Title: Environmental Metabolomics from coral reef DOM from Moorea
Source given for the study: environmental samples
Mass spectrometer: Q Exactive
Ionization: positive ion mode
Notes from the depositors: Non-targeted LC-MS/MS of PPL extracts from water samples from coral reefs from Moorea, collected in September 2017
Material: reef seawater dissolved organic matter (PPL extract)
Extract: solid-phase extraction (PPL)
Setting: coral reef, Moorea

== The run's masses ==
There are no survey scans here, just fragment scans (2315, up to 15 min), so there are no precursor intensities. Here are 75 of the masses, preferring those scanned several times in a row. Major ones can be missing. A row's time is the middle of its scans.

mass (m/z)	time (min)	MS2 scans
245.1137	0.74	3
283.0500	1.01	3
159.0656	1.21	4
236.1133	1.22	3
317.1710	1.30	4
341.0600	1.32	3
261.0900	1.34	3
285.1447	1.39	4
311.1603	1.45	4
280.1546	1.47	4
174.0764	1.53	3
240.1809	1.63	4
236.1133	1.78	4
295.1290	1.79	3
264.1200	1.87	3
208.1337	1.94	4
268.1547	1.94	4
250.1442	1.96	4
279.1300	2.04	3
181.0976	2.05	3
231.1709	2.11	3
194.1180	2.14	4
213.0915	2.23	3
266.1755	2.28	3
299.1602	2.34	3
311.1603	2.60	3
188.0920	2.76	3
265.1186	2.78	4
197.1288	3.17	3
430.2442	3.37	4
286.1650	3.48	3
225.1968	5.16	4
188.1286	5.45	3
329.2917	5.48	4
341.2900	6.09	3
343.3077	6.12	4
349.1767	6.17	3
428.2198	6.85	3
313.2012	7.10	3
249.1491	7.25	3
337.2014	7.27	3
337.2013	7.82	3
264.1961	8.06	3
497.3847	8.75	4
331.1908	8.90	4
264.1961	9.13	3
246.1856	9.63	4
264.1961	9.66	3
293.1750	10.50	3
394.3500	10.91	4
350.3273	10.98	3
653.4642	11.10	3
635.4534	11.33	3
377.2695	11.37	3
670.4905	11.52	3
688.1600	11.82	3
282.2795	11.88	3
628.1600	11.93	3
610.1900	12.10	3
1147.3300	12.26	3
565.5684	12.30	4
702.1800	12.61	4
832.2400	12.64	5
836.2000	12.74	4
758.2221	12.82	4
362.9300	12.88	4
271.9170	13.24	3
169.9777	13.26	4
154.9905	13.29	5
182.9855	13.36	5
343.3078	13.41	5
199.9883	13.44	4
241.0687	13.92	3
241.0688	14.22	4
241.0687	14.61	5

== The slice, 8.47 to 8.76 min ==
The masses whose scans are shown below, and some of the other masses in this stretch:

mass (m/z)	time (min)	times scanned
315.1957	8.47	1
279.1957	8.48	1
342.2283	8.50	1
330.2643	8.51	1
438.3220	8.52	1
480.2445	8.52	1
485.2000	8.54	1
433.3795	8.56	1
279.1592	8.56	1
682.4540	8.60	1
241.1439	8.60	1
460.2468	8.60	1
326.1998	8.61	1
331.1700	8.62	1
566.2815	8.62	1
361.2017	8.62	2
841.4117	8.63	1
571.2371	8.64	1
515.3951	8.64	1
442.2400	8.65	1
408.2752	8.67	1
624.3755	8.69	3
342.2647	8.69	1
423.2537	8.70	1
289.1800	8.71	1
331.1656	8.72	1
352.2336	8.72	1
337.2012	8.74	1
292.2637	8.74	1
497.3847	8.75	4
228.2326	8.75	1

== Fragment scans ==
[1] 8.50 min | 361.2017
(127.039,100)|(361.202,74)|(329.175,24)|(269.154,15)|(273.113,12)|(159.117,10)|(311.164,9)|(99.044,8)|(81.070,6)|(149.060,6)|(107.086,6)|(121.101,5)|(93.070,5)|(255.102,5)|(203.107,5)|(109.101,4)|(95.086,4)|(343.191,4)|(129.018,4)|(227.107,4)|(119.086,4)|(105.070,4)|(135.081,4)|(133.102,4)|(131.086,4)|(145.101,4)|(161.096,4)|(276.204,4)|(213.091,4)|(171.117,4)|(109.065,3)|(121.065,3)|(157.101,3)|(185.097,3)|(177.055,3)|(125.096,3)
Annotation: Likely formula C21H28O5 ([M+H]+, ion C21H29O5+). Confidence 0.77.
Assigned peaks:
  81.070: C6H9+
  93.070: C7H9+
  95.086: C7H11+
  99.044: C5H7O2+
  107.086: C8H11+
  109.101: C8H13+
  119.086: C9H11+
  121.101: C9H13+
  127.039: C6H7O3+
  129.018: C5H5O4+
  149.060: C9H9O2+
  159.117: C12H15+
  203.107: C13H15O2+ (loss of C8H14O3)
  227.107: C15H15O2+ (loss of C6H14O3)
  269.154: C18H21O2+ (loss of C3H8O3)
  273.113: C16H17O4+ (loss of C5H12O)
  311.164: C20H23O3+
  329.175: C20H25O4+ (loss of CH4O)
  343.191: C21H27O4+ (loss of H2O)
  361.202: C21H29O5+ precursor

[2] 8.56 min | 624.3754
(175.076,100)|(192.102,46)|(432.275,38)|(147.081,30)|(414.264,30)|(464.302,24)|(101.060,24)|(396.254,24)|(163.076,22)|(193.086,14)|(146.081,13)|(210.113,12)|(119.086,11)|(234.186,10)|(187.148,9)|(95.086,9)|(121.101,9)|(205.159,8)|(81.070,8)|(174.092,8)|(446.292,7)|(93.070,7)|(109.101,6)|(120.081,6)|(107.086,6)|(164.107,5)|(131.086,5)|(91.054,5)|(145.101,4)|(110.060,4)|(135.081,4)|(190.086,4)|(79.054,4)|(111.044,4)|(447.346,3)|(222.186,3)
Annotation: Candidate ion formulas, none certain: C33H54NO10+, score 0.82. The first would be C33H50O10 as [M+NH4]+. Assuming C33H54NO10+: fragment formulas: 464.302 C26H42NO6+, 446.292 C26H40NO5+, 432.275 C25H38NO5+, 414.264 C25H36NO4+, 234.186 C15H24NO+, 210.113 C11H16NO3+, 205.159 C14H21O+, 193.086 C11H13O3+, 192.102 C11H14NO2+, 190.086 C11H12NO2+, 187.148 C14H19+, 175.076 C11H11O2+, 174.092 C11H12NO+, 164.107 C10H14NO+, 163.076 C10H11O2+, 147.081 C10H11O+, 145.101 C11H13+, 135.081 C9H11O+, 131.086 C10H11+, 121.101 C9H13+, 119.086 C9H11+, 109.101 C8H13+, 107.086 C8H11+, 101.060 C5H9O2+, 95.086 C7H11+, 93.070 C7H9+, 91.054 C7H7+, 81.070 C6H9+.

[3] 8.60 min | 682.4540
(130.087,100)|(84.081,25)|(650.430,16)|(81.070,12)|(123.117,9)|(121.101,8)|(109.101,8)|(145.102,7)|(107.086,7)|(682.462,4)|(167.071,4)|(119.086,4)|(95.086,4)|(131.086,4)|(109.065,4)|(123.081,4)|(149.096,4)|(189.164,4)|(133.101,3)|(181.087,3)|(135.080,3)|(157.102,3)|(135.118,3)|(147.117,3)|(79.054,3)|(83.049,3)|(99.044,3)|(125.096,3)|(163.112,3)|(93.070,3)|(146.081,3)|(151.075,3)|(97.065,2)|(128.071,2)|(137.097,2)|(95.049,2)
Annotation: Candidate ion formulas, none certain: C37H64NO10+, score 0.77. Assuming C37H64NO10+: peaks explained: 145.102 C11H13+, 123.117 C9H15+, 121.101 C9H13+, 109.101 C8H13+, 107.086 C8H11+, 81.070 C6H9+.

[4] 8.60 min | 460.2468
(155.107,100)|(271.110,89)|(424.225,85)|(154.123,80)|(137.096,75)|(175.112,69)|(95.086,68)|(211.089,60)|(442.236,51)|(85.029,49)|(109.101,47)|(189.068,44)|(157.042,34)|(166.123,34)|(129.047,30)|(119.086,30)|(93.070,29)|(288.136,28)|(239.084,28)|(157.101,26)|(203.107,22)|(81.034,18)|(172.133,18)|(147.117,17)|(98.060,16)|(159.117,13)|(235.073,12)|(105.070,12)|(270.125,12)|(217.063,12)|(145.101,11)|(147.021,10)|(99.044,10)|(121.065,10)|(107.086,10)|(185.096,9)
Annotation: Formula C22H38NO7P ([M+H]+), rings plus double bonds: 5. No structure assigned.
Assigned peaks:
  81.034: C5H5O+
  85.029: C4H5O2+
  93.070: C7H9+
  95.086: C7H11+
  98.060: C5H8NO+
  99.044: C5H7O2+
  105.070: C8H9+
  107.086: C8H11+
  109.101: C8H13+
  119.086: C9H11+
  121.065: C8H9O+
  137.096: C9H13O+
  145.101: C11H13+
  147.021: C5H8O3P+
  147.117: C11H15+
  154.123: C9H16NO+
  155.107: C9H15O2+
  157.101: C12H13+
  159.117: C12H15+
  166.123: C10H16NO+
  172.133: C9H18NO2+
  175.112: C12H15O+
  185.096: C13H13O+
  189.068: C8H14O3P+
  203.107: C13H15O2+
  217.063: C9H14O4P+
  235.073: C9H16O5P+
  239.084: C12H16O3P+
  270.125: C13H21NO3P+ (loss of C9H18O4)
  271.110: C13H20O4P+ (loss of C9H19NO3)
  288.136: C13H23NO4P+ (loss of C9H16O3)
  424.225: C22H35NO5P+ (loss of 2 H2O)
  442.236: C22H37NO6P+ (loss of H2O)

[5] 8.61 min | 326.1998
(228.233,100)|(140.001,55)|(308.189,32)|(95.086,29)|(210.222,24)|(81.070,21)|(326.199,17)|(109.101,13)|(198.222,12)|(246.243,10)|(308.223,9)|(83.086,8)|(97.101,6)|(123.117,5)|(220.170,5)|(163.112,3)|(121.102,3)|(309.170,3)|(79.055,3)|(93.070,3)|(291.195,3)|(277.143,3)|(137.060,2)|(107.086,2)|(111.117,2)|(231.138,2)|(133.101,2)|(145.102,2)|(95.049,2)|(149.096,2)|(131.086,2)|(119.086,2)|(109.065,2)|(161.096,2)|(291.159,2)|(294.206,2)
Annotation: Likely formula C14H31NO5S ([M+H]+, ion C14H32NO5S+). Confidence 0.96.
Possible structures for C14H31NO5S [M+H]+ (probability):
  CCCCCCCCCCCC(O)C(N)COS(=O)(=O)O (in silico) 0.14
  other 0.86
Assigned peaks:
  81.070: C6H9+
  83.086: C6H11+
  95.086: C7H11+
  97.101: C7H13+
  109.101: C8H13+
  123.117: C9H15+
  140.001: C2H6NO4S+ (loss of C12H26O)
  198.222: C13H28N+ (loss of CH4O5S)
  220.170: C14H22NO+
  228.233: C14H30NO+ (loss of H2O4S)
  246.243: C14H32NO2+ (loss of SO3)
  326.199: C14H32NO5S+ precursor

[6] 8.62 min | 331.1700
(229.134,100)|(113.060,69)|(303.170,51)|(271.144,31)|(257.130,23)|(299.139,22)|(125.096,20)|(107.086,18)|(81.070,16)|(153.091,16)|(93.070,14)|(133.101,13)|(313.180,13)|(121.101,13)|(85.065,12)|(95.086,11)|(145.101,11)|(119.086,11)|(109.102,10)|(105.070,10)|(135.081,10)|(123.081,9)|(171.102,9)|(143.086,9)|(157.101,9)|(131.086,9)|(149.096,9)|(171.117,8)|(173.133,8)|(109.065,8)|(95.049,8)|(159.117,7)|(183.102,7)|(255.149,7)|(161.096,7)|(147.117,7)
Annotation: By mass alone: 173.133 C13H17+, 171.117 C13H15+, 171.102 C9H15O3+, 159.117 C12H15+, 157.101 C12H13+, 153.091 C9H13O2+, 149.096 C10H13O+, 147.117 C11H15+, 145.101 C11H13+, 143.086 C11H11+, 135.081 C9H11O+, 133.101 C10H13+, 131.086 C10H11+, 125.096 C8H13O+, 123.081 C8H11O+, 121.101 C9H13+, 119.086 C9H11+, 113.060 C6H9O2+, 109.102 C8H13+, 109.065 C7H9O+, 107.086 C8H11+, 105.070 C8H9+, 95.086 C7H11+, 95.049 C6H7O+, 93.070 C7H9+, 85.065 C5H9O+, 81.070 C6H9+.

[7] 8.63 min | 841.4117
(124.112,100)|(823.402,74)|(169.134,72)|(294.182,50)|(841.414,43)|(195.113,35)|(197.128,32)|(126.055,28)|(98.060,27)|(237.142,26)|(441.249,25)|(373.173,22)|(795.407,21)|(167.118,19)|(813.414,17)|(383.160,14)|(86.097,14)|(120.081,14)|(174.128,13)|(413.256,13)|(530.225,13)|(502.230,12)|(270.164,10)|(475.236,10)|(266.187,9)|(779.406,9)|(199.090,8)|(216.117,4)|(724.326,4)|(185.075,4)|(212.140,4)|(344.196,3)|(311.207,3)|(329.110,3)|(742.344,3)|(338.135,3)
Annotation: Losses from the precursor: H2O to 823.402, CH2O2 to 795.407. By mass alone: 174.128 C12H16N+, 169.134 C9H17N2O+, 167.118 C9H15N2O+, 126.055 C6H8NO2+, 124.112 C8H14N+, 120.081 C8H10N+, 98.060 C5H8NO+, 86.097 C5H12N+.

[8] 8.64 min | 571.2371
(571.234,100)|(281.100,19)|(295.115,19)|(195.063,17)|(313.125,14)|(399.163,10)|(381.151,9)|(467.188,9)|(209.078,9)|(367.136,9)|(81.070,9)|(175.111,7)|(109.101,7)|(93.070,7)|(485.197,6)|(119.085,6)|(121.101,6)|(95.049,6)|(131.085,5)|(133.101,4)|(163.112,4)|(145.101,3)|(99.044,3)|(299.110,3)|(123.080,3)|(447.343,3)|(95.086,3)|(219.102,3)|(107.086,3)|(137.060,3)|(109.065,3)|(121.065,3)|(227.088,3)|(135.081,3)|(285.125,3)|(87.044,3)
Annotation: By mass alone: 163.112 C11H15O+, 137.060 C8H9O2+, 135.081 C9H11O+, 123.080 C8H11O+, 121.065 C8H9O+, 119.085 C9H11+, 109.101 C8H13+, 109.065 C7H9O+, 107.086 C8H11+, 99.044 C5H7O2+, 95.086 C7H11+, 95.049 C6H7O+, 93.070 C7H9+, 87.044 C4H7O2+, 81.070 C6H9+.

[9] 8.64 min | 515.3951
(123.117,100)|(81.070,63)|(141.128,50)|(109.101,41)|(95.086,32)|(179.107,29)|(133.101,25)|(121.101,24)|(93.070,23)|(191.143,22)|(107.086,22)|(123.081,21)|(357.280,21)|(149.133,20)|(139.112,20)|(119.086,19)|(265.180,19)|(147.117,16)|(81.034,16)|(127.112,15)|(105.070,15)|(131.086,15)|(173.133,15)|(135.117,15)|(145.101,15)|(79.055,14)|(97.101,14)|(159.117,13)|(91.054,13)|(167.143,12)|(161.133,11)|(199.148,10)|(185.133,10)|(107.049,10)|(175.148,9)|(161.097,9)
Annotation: Tentative composition C29H55O7+. This ion alone may not settle the call. Confidence 0.78.
Assigned peaks:
  79.055: C6H7+
  81.034: C5H5O+
  81.070: C6H9+
  91.054: C7H7+
  93.070: C7H9+
  95.086: C7H11+
  97.101: C7H13+
  105.070: C8H9+
  107.049: C7H7O+
  107.086: C8H11+
  109.101: C8H13+
  119.086: C9H11+
  121.101: C9H13+
  123.081: C8H11O+
  123.117: C9H15+
  127.112: C8H15O+
  131.086: C10H11+
  133.101: C10H13+
  135.117: C10H15+
  139.112: C9H15O+
  141.128: C9H17O+
  145.101: C11H13+
  147.117: C11H15+
  149.133: C11H17+
  159.117: C12H15+
  161.097: C11H13O+
  161.133: C12H17+
  167.143: C11H19O+
  173.133: C13H17+
  175.148: C13H19+
  179.107: C11H15O2+
  185.133: C14H17+
  191.143: C13H19O+
  199.148: C15H19+
  265.180: C16H25O3+

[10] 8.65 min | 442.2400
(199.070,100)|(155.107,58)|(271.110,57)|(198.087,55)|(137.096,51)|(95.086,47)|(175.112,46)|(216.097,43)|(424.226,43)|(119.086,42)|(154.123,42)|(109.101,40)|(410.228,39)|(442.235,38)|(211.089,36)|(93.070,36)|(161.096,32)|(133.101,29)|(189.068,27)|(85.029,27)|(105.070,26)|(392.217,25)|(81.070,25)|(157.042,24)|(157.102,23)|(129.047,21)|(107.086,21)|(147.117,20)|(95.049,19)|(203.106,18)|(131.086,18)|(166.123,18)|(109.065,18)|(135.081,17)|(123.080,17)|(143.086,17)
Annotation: By mass alone: 166.123 C10H16NO+, 157.102 C12H13+, 155.107 C9H15O2+, 154.123 C9H16NO+, 147.117 C11H15+, 143.086 C11H11+, 137.096 C9H13O+, 135.081 C9H11O+, 133.101 C10H13+, 131.086 C10H11+, 123.080 C8H11O+, 119.086 C9H11+, 109.101 C8H13+, 109.065 C7H9O+, 107.086 C8H11+, 105.070 C8H9+, 95.086 C7H11+, 95.049 C6H7O+, 93.070 C7H9+, 85.029 C4H5O2+, 81.070 C6H9+.

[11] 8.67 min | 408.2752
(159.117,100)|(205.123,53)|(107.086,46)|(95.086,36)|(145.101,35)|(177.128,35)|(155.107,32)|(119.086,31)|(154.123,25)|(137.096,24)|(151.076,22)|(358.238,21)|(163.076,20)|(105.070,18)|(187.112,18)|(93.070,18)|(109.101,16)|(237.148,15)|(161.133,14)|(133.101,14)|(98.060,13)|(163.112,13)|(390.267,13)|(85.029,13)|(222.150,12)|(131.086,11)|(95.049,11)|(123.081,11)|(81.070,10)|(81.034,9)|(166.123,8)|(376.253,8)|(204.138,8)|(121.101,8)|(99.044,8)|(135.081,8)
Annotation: Ion formula C23H38NO5+; adduct and structure open. Confidence 0.99.
Assigned peaks:
  81.034: C5H5O+
  81.070: C6H9+
  85.029: C4H5O2+
  93.070: C7H9+
  95.049: C6H7O+
  95.086: C7H11+
  98.060: C5H8NO+
  99.044: C5H7O2+
  105.070: C8H9+
  107.086: C8H11+
  109.101: C8H13+
  119.086: C9H11+
  121.101: C9H13+
  123.081: C8H11O+
  131.086: C10H11+
  133.101: C10H13+
  135.081: C9H11O+
  137.096: C9H13O+
  145.101: C11H13+
  151.076: C9H11O2+
  154.123: C9H16NO+
  155.107: C9H15O2+
  159.117: C12H15+
  161.133: C12H17+
  163.076: C10H11O2+
  163.112: C11H15O+
  166.123: C10H16NO+
  177.128: C12H17O+
  187.112: C13H15O+
  204.138: C13H18NO+
  205.123: C13H17O2+
  222.150: C13H20NO2+ (loss of C10H18O3)
  237.148: C14H21O3+ (loss of C9H17NO2)
  358.238: C22H32NO3+

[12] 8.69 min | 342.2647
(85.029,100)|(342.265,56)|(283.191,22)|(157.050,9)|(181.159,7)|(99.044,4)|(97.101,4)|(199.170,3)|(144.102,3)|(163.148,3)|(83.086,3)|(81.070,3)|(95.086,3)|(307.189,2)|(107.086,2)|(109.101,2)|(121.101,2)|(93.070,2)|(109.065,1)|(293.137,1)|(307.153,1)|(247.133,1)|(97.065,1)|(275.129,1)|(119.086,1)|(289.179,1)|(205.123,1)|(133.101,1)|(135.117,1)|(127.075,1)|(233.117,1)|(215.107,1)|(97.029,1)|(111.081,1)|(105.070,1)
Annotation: Lipid: CAR 12:1 (C19H35NO4, [M+H]+).
Assigned peaks:
  85.029: C4H5O2+
  99.044: C5H7O2+
  157.050: C7H9O4+ (loss of C12H27N)
  181.159: C12H21O+ (loss of C7H15NO3)
  283.191: C16H27O4+ (loss of C3H9N)
  342.265: C19H36NO4+ precursor

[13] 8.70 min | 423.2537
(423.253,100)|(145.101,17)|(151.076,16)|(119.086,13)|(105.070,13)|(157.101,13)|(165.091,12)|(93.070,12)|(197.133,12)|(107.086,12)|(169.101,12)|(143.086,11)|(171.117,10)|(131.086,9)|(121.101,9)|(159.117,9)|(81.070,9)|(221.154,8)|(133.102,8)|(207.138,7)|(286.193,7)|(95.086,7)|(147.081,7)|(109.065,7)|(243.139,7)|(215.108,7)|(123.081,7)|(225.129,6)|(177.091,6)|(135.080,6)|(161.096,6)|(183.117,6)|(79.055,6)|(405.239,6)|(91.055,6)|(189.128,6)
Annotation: Ion formula C27H35O4+; adduct and structure open. Confidence 0.97.
Assigned peaks:
  79.055: C6H7+
  81.070: C6H9+
  91.055: C7H7+
  93.070: C7H9+
  95.086: C7H11+
  105.070: C8H9+
  107.086: C8H11+
  109.065: C7H9O+
  119.086: C9H11+
  121.101: C9H13+
  123.081: C8H11O+
  131.086: C10H11+
  133.102: C10H13+
  135.080: C9H11O+
  143.086: C11H11+
  145.101: C11H13+
  147.081: C10H11O+
  151.076: C9H11O2+
  157.101: C12H13+
  159.117: C12H15+
  161.096: C11H13O+
  165.091: C10H13O2+
  169.101: C13H13+
  171.117: C13H15+
  177.091: C11H13O2+
  183.117: C14H15+
  189.128: C13H17O+
  197.133: C15H17+
  207.138: C13H19O2+
  215.108: C14H15O2+
  221.154: C14H21O2+
  225.129: C16H17O+ (loss of C11H18O3)
  243.139: C16H19O2+ (loss of C11H16O2)
  286.193: C19H26O2+•
  423.253: C27H35O4+ precursor

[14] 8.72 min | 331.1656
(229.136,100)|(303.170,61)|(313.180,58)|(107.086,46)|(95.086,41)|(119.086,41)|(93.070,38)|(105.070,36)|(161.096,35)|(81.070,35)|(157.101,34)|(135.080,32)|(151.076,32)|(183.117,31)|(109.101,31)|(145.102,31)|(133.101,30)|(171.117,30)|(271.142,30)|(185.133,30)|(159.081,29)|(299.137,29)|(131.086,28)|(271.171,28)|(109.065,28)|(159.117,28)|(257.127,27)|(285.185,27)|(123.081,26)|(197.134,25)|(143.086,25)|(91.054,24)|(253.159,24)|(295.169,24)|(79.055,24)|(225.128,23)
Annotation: Likely formula C18H22N2O4 ([M+H]+, ion C18H23N2O4+). Confidence 0.71.
Possible structures for C18H22N2O4 [M+H]+ (probability):
  CCC1=C(C)C(=O)NC1=Cc1[nH]c(C=O)c(CCC(=O)OC)c1C 0.21
  CCC1=C(C)C(=Cc2[nH]c(C=O)c(CCC(=O)OC)c2C)NC1=O 0.11
  other 0.68
Assigned peaks:
  79.055: C6H7+
  81.070: C6H9+
  91.054: C7H7+
  93.070: C7H9+
  95.086: C7H11+
  105.070: C8H9+
  107.086: C8H11+
  109.065: C7H9O+
  109.101: C8H13+
  119.086: C9H11+
  123.081: C8H11O+
  131.086: C10H11+
  133.101: C10H13+ (loss of C8H10N2O4)
  135.080: C9H11O+ (loss of C9H12N2O3)
  143.086: C11H11+ (loss of C7H12N2O4)
  145.102: C11H13+ (loss of C7H10N2O4)
  151.076: C9H11O2+ (loss of C9H12N2O2)
  157.101: C12H13+ (loss of C6H10N2O4)
  159.081: C11H11O+ (loss of C7H12N2O3)
  159.117: C12H15+ (loss of C6H8N2O4)
  161.096: C11H13O+ (loss of C7H10N2O3)
  171.117: C13H15+ (loss of C5H8N2O4)
  183.117: C14H15+ (loss of C4H8N2O4)
  185.133: C14H17+ (loss of C4H6N2O4)
  197.134: C15H17+ (loss of C3H6N2O4)
  225.128: C16H17O+ (loss of C2H6N2O3)
  303.170: C17H23N2O3+ (loss of CO)

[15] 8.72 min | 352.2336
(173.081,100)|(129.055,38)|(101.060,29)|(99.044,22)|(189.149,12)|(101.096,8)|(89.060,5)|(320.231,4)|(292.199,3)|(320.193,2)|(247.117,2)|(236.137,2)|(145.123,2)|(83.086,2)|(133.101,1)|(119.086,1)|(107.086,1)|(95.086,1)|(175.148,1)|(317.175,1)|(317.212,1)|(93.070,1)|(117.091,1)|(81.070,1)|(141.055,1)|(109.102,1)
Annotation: Likely formula C16H30O7 ([M+NH4]+, ion C16H34NO7+). Confidence 0.98.
Possible structures for C16H30O7 [M+NH4]+ (probability):
  CCCCOCCOCCOCCOC(=O)CCCC(=O)OC (in silico) 0.18
  other 0.82
Assigned peaks:
  89.060: C4H9O2+
  99.044: C5H7O2+
  101.060: C5H9O2+
  101.096: C6H13O+
  129.055: C6H9O3+
  173.081: C8H13O4+
  189.149: C10H21O3+ (loss of C6H13NO4)

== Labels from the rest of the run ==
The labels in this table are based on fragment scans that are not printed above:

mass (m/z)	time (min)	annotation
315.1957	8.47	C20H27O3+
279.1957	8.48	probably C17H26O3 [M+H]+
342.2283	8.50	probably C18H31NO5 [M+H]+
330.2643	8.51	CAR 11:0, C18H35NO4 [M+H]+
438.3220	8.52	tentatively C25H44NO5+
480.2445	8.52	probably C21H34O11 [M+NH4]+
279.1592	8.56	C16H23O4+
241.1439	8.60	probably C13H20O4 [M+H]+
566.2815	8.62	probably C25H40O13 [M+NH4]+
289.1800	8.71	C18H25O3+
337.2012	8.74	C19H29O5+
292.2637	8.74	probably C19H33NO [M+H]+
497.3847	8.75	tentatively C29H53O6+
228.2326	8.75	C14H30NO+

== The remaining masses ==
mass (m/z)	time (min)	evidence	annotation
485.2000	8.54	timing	probably [M+Na]+ of the molecule that gives 480.2445 (C21H34O11)
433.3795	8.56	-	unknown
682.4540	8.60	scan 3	unknown
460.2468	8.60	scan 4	probably C22H38NO7P [M+H]+
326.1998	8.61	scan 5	probably C14H31NO5S [M+H]+
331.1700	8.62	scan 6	unknown
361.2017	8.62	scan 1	probably C21H28O5 [M+H]+
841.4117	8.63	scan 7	unknown
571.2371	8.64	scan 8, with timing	probably [M+Na]+ of the molecule that gives 566.2815 (C25H40O13)
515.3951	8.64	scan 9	tentatively C29H55O7+
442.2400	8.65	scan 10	unknown
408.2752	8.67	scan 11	C23H38NO5+
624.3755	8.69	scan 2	unknown
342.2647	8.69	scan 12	CAR 12:1, C19H35NO4 [M+H]+
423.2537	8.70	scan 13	C27H35O4+
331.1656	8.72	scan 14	probably C18H22N2O4 [M+H]+
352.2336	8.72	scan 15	probably C16H30O7 [M+NH4]+

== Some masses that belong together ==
- At 8.52 min, 2 masses probably come from one molecule, C21H34O11: 480.2445 [M+NH4]+ and 485.2000 [M+Na]+.
- At 8.62 min, 2 masses probably come from one molecule, C25H40O13: 566.2815 [M+NH4]+ and 571.2371 [M+Na]+.